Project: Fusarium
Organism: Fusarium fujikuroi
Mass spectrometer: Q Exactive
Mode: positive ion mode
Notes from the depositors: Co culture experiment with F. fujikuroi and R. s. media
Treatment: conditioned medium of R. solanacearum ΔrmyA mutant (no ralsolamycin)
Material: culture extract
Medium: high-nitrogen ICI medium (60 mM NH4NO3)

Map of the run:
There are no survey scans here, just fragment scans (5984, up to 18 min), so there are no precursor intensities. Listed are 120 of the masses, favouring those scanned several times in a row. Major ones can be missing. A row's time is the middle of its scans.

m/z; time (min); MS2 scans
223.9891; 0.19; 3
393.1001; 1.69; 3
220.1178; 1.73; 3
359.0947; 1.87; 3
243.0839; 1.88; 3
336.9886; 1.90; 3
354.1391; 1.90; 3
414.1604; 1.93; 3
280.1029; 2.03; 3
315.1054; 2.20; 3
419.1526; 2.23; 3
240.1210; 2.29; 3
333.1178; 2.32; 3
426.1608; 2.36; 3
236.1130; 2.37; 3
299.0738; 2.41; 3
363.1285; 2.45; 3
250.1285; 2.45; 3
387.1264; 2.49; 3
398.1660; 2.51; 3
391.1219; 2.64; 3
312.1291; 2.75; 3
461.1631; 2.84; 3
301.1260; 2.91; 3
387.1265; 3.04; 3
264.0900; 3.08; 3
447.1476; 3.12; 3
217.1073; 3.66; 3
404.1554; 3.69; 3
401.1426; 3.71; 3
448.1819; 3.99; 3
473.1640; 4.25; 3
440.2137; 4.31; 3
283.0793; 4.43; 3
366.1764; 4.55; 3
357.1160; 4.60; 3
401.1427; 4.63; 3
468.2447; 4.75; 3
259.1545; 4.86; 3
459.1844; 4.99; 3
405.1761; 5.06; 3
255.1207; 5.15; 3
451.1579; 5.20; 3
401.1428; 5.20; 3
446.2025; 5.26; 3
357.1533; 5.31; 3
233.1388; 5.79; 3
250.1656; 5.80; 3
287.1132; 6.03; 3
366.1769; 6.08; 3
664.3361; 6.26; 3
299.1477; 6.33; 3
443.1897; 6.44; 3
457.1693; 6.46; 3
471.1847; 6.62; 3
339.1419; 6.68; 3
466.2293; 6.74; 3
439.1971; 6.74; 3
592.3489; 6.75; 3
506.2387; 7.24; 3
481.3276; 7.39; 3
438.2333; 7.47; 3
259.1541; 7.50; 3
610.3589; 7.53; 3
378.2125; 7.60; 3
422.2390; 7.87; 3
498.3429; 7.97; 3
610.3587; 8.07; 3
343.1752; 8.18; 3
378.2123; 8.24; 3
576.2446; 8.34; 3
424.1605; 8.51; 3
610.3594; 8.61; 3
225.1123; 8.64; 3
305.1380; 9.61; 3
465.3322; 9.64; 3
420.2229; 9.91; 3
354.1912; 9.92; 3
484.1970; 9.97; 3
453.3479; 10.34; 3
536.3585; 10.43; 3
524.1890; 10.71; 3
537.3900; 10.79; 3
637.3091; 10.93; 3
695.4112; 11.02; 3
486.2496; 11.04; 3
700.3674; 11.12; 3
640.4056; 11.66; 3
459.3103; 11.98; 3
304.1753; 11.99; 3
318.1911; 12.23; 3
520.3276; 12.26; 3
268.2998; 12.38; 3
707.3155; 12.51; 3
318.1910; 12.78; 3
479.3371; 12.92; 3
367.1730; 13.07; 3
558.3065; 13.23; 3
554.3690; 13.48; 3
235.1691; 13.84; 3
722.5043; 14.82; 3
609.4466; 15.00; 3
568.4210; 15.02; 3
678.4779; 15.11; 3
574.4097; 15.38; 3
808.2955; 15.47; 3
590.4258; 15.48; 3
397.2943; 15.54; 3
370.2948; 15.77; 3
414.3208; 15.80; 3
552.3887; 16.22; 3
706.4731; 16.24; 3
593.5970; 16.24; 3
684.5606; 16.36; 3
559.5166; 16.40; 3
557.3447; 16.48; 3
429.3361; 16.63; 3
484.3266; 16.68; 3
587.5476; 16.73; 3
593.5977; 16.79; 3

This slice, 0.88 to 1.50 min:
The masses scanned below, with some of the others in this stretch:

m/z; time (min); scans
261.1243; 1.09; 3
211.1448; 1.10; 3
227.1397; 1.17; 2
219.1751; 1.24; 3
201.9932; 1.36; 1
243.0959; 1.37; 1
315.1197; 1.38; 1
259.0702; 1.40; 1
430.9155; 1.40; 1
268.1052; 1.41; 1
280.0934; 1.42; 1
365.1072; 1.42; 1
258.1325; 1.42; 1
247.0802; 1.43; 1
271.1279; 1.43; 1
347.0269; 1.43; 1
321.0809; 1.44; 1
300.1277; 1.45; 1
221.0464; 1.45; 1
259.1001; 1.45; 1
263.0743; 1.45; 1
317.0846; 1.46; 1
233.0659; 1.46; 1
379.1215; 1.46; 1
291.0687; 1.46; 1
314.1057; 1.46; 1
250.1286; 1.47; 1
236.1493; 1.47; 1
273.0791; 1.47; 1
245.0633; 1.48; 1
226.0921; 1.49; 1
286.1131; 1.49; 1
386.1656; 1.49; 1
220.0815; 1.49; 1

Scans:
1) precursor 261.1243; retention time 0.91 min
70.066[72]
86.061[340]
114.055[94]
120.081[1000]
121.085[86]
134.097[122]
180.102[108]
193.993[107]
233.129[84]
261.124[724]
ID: Tentatively cyclo(Phe-4-Hyp), O=C1C(Cc2ccccc2)N=C(O)C2CC(O)CN12 or a related isomer (C14H16N2O3, [M+H]+). Confidence 0.56.
Chance of each structure for C14H16N2O3 [M+H]+: cyclo(Phe-4-Hyp), O=C1C(Cc2ccccc2)N=C(O)C2CC(O)CN12 0.17 | cyclo(-L-Phe-D-6-Hyp), O=C1C(Cc2ccccc2)N=C(O)C2(O)CCCN12 0.07 | something else 0.76
Peak formulas, by exact mass: 70.066: C4H8N+ | 86.061: C4H8NO+ | 114.055: C5H8NO2+ | 120.081: C8H10N+ | 134.097: C9H12N+ | 180.102: C10H14NO2+ | 233.129: C13H17N2O2+ | 261.124: C14H17N2O3+ (precursor)

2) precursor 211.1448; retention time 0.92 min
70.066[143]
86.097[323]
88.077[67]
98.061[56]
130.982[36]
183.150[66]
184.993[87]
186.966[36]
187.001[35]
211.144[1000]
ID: Likely formula C11H18N2O2 ([M+H]+, ion C11H19N2O2+). Confidence 0.97. Likely class: Carboxylic acids and derivatives.
Chance of each structure for C11H18N2O2 [M+H]+: Cyclo(proline-leucine), CC(C)CC1NC(=O)C2CCCN2C1=O 0.15 | something else 0.85
Peak formulas, by exact mass: 70.066: C4H8N+ | 86.097: C5H12N+ | 88.077: C4H10NO+ | 98.061: C5H8NO+ | 183.150: C10H19N2O+ | 211.144: C11H19N2O2+ (precursor)

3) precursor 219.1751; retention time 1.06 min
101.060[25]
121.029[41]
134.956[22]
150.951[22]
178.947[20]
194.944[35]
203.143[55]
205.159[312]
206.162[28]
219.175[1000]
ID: Ion formula probably C15H23O+. Confidence 0.83.
Peak formulas, by exact mass: 203.143: C14H19O+ | 205.159: C14H21O+ | 219.175: C15H23O+ (precursor)

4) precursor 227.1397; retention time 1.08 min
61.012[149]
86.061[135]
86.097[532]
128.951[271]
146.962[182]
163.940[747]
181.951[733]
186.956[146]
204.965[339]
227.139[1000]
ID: Ion formula probably C11H19N2O3+. The call may need more than this one scan. Some main peaks are unassigned, so the spectrum may be mixed.

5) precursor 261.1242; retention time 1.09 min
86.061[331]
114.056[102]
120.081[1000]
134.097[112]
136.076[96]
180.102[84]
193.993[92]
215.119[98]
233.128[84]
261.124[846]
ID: Tentatively cyclo(Phe-4-Hyp), O=C1C(Cc2ccccc2)N=C(O)C2CC(O)CN12 or a related isomer (C14H16N2O3, [M+H]+). Confidence 0.55. Likely class: Carboxylic acids and derivatives.
Chance of each structure for C14H16N2O3 [M+H]+: cyclo(Phe-4-Hyp), O=C1C(Cc2ccccc2)N=C(O)C2CC(O)CN12 0.17 | cyclo(-L-Phe-D-6-Hyp), O=C1C(Cc2ccccc2)N=C(O)C2(O)CCCN12 0.07 | something else 0.76
Peak formulas, by exact mass: 86.061: C4H8NO+ | 114.056: C5H8NO2+ | 120.081: C8H10N+ | 134.097: C9H12N+ | 136.076: C8H10NO+ | 180.102: C10H14NO2+ | 215.119: C13H15N2O+ | 233.128: C13H17N2O2+ | 261.124: C14H17N2O3+ (precursor)

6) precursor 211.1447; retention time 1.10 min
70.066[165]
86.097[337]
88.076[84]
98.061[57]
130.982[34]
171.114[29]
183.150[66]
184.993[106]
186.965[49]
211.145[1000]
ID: Likely formula C11H18N2O2 ([M+H]+, ion C11H19N2O2+). Confidence 0.97. Likely class: Carboxylic acids and derivatives.
Chance of each structure for C11H18N2O2 [M+H]+: Cyclo(proline-leucine), CC(C)CC1NC(=O)C2CCCN2C1=O 0.15 | something else 0.85
Peak formulas, by exact mass: 70.066: C4H8N+ | 86.097: C5H12N+ | 88.076: C4H10NO+ | 98.061: C5H8NO+ | 171.114: C8H15N2O2+ | 183.150: C10H19N2O+ | 211.145: C11H19N2O2+ (precursor)

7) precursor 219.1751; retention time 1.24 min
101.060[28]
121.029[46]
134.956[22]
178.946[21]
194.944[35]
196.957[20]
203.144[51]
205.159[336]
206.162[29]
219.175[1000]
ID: Ion formula probably C15H23O+. Confidence 0.83.
Peak formulas, by exact mass: 203.144: C14H19O+ | 205.159: C14H21O+ | 219.175: C15H23O+ (precursor)

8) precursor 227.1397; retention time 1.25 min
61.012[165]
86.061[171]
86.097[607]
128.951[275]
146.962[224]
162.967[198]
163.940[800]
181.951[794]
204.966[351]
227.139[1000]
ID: Ion formula probably C11H19N2O3+. The call may need more than this one scan. Some main peaks are unassigned, so the spectrum may be mixed.

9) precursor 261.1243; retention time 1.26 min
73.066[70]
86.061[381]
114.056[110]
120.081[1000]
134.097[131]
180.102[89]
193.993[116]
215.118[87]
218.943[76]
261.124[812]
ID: Tentatively cyclo(Phe-4-Hyp), O=C1C(Cc2ccccc2)N=C(O)C2CC(O)CN12 or a related isomer (C14H16N2O3, [M+H]+). Confidence 0.56. Likely class: Carboxylic acids and derivatives.
Chance of each structure for C14H16N2O3 [M+H]+: cyclo(Phe-4-Hyp), O=C1C(Cc2ccccc2)N=C(O)C2CC(O)CN12 0.17 | cyclo(-L-Phe-D-6-Hyp), O=C1C(Cc2ccccc2)N=C(O)C2(O)CCCN12 0.07 | something else 0.76
Peak formulas, by exact mass: 73.066: C4H9O+ | 86.061: C4H8NO+ | 114.056: C5H8NO2+ | 120.081: C8H10N+ | 134.097: C9H12N+ | 180.102: C10H14NO2+ | 215.118: C13H15N2O+ | 261.124: C14H17N2O3+ (precursor)

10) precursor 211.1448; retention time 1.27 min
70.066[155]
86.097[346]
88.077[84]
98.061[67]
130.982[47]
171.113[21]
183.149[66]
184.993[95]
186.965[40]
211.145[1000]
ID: Likely formula C11H18N2O2 ([M+H]+, ion C11H19N2O2+). Confidence 0.97. Likely class: Carboxylic acids and derivatives.
Chance of each structure for C11H18N2O2 [M+H]+: Cyclo(proline-leucine), CC(C)CC1NC(=O)C2CCCN2C1=O 0.15 | something else 0.85
Peak formulas, by exact mass: 70.066: C4H8N+ | 86.097: C5H12N+ | 88.077: C4H10NO+ | 98.061: C5H8NO+ | 171.113: C8H15N2O2+ | 183.149: C10H19N2O+ | 211.145: C11H19N2O2+ (precursor)

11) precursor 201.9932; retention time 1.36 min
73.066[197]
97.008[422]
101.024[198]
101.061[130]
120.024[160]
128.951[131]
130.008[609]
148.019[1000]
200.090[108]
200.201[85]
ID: Unassigned.

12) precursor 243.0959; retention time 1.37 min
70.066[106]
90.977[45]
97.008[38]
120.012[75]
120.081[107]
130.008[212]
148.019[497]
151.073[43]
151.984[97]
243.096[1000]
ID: By mass alone: 70.066 C4H8N+. Commonly read as 70.066 (proline immonium), though other structures fit.

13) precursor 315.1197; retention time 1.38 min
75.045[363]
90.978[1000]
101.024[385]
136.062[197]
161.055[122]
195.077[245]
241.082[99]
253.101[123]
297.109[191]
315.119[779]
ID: By mass alone: 101.024 C4H5O3+, 75.045 C3H7O2+.

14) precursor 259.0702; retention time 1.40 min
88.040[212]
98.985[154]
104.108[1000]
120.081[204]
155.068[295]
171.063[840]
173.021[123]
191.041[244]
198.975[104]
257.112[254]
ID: By mass alone: 120.081 C8H10N+, 104.108 C5H14NO+, 88.040 C3H6NO2+. Commonly read as 120.081 (phenylalanine immonium), 104.108 (choline), though other structures fit.

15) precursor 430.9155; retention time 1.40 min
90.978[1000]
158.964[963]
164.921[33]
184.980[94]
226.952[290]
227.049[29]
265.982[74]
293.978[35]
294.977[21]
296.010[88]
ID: Likely salt cluster ion. Confidence 0.84.

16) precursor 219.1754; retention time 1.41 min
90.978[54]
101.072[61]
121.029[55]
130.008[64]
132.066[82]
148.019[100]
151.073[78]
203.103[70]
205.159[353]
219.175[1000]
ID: Ion formula probably C15H23O+.

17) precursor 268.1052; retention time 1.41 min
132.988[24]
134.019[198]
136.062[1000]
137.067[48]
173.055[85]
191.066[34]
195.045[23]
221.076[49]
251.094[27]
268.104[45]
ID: Likely formula C10H13N5O4 ([M+H]+, ion C10H14N5O4+). This scan alone may not settle the call. Confidence 0.71.
Chance of each structure for C10H13N5O4 [M+H]+: Adenosine, Nc1ncnc2c1ncn2C1OC(CO)C(O)C1O 0.17 | 2-(hydroxymethyl)-5-(2-imino-1H-purin-9-yl)oxolane-3,4-diol, N=c1nc2c(c[nH]1)ncn2C1OC(CO)C(O)C1O 0.03 | something else 0.80
Peak formulas, by exact mass: 136.062: C5H6N5+ | 268.104: C10H14N5O4+ (precursor)

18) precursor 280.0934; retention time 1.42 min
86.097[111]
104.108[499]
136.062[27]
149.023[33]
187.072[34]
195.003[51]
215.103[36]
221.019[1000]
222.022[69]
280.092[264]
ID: C8H20NO6P, seen as [M+Na]+; assigned to Glycero-3-phosphocholine, C[N+](C)(C)CCOP(=O)([O-])OCC(O)CO. Confidence 0.94. Likely class: Glycerophospholipids.
Chance of each structure for C8H20NO6P [M+Na]+: Glycero-3-phosphocholine, C[N+](C)(C)CCOP(=O)([O-])OCC(O)CO 0.94 | something else 0.06
Peak formulas, by exact mass: 86.097: C5H12N+ | 104.108: C5H14NO+ choline | 195.003: C3H9NaO6P+ | 221.019: C5H11NaO6P+ from *CCOP(=O)([O-])OCC(O)CO | 280.092: C8H20NNaO6P+ (precursor)

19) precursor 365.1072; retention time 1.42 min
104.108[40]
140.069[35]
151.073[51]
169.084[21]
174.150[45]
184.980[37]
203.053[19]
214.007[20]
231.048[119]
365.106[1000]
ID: Ion formula probably C12H22NaO11+. This scan alone may not settle the call.

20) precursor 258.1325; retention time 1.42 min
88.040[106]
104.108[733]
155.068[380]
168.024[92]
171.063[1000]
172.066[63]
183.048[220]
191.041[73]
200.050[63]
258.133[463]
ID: By mass alone: 104.108 C5H14NO+, 88.040 C3H6NO2+. Commonly read as 104.108 (choline), though other structures fit.

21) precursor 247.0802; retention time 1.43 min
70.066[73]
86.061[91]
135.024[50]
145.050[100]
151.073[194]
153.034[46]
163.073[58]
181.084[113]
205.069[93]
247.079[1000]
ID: By mass alone: 86.061 C4H8NO+, 70.066 C4H8N+. Commonly read as 70.066 (proline immonium), though other structures fit.

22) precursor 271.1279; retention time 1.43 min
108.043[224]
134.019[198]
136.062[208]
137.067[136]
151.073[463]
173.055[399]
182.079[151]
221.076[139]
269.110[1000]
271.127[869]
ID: No confident match or formula.

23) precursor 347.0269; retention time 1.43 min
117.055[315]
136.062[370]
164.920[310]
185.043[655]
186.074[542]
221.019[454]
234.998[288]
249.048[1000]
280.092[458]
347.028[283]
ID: By mass alone: 117.055 C5H9O3+.

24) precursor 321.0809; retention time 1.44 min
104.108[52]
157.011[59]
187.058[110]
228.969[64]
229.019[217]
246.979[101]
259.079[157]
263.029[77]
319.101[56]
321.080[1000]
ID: By mass alone: 104.108 C5H14NO+. Commonly read as 104.108 (choline), though other structures fit.

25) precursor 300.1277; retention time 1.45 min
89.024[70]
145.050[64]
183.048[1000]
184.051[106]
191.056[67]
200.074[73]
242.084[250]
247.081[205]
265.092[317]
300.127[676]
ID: Mass differences fit H2O + NH3 to 265.092. By mass alone: 89.024 C3H5O3+. Ranked ion formulas (unconfirmed): C14H22NO4S+, score 0.13.

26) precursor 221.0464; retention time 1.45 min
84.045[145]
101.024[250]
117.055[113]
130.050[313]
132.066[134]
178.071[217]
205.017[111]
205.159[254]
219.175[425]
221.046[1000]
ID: By mass alone: 117.055 C5H9O3+, 101.024 C4H5O3+, 84.045 C4H6NO+. Commonly read as 84.045 (glutamate or glutamine fragment), though other structures fit.

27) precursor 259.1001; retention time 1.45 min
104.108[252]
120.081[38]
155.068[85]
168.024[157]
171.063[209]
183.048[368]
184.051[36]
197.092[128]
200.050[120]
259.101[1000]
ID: By mass alone: 120.081 C8H10N+.

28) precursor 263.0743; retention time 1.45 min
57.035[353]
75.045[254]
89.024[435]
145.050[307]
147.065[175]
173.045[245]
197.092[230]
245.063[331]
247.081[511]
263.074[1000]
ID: By mass alone: 89.024 C3H5O3+, 75.045 C3H7O2+, 57.035 C3H5O+.

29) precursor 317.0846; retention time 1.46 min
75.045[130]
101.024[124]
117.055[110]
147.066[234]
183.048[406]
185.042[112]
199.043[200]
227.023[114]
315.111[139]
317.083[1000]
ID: Mass differences fit C5H8O4 to 185.042. By mass alone: 117.055 C5H9O3+, 101.024 C4H5O3+, 75.045 C3H7O2+.

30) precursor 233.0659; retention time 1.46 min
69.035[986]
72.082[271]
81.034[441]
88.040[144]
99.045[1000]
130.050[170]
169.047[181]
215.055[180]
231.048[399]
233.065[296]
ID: Likely formula C9H12O7 ([M+H]+, ion C9H13O7+). Confidence 0.73.
Peak formulas, by exact mass: 69.035: C4H5O+ | 81.034: C5H5O+ | 99.045: C5H7O2+ | 215.055: C9H11O6+ | 233.065: C9H13O7+ (precursor)

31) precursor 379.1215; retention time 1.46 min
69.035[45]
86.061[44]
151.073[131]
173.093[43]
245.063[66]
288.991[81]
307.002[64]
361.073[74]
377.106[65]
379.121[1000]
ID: By mass alone: 86.061 C4H8NO+, 69.035 C4H5O+.

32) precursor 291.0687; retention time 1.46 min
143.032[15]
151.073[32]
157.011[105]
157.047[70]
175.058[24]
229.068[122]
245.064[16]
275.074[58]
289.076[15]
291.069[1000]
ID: Likely formula C9H16O9 ([M+Na]+, ion C9H16NaO9+). Confidence 0.99.
Chance of each structure for C9H16O9 [M+Na]+: O=C(O)CC(O)C(=O)OCC(O)C(O)C(O)CO 0.11 | something else 0.89
Peak formulas, by exact mass: 143.032: C4H8NaO4+ | 151.073: C7H12NaO2+ | 157.011: C4H6NaO5+ | 157.047: C5H10NaO4+ | 175.058: C5H12NaO5+ | 229.068: C8H14NaO6+ | 245.064: C8H14NaO7+ | 291.069: C9H16NaO9+ (precursor)

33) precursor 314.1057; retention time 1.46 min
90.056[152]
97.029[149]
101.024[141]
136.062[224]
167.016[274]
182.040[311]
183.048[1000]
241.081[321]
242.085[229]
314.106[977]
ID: By mass alone: 101.024 C4H5O3+, 97.029 C5H5O2+, 90.056 C3H8NO2+.

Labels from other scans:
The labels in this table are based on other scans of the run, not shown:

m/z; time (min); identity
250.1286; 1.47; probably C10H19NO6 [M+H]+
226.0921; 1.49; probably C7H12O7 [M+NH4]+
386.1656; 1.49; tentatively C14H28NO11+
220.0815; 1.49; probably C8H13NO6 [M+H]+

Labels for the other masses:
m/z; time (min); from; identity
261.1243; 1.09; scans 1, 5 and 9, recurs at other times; tentatively cyclo(Phe-4-Hyp) or an isomer, C14H16N2O3 [M+H]+ (perhaps background, or a peak's tail)
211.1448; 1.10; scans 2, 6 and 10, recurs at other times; probably C11H18N2O2 [M+H]+ (perhaps background, or a peak's tail)
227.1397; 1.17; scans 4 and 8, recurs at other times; tentatively C11H19N2O3+ (the spectrum may be mixed) (perhaps background, or a peak's tail)
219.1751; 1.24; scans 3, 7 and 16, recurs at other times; tentatively C15H23O+ (perhaps background, or a peak's tail)
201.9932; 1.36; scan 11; unknown
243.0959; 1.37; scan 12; unknown
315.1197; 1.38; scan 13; unknown
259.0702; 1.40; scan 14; unknown
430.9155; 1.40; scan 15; probably a salt cluster ion
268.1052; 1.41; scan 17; probably C10H13N5O4 [M+H]+
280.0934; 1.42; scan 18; Glycero-3-phosphocholine, C8H20NO6P [M+Na]+
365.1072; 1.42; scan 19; tentatively C12H22NaO11+
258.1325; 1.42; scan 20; unknown
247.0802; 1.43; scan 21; unknown
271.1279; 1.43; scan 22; unknown
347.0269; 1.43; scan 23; unknown
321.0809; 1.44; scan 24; unknown
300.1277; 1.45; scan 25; unknown
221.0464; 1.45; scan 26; unknown
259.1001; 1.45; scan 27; unknown
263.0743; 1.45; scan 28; unknown
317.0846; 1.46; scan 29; unknown
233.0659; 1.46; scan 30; probably C9H12O7 [M+H]+
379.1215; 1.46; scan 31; unknown
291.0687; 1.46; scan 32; probably C9H16O9 [M+Na]+
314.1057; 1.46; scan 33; unknown
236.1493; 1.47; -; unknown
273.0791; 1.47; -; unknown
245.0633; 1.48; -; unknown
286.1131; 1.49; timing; probably [M+NH4]+ of the molecule that gives 291.0687 (C9H16O9)

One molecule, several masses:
- At 1.46 min, 2 masses probably come from one molecule, C9H16O9: 291.0687 [M+Na]+ and 286.1131 [M+NH4]+.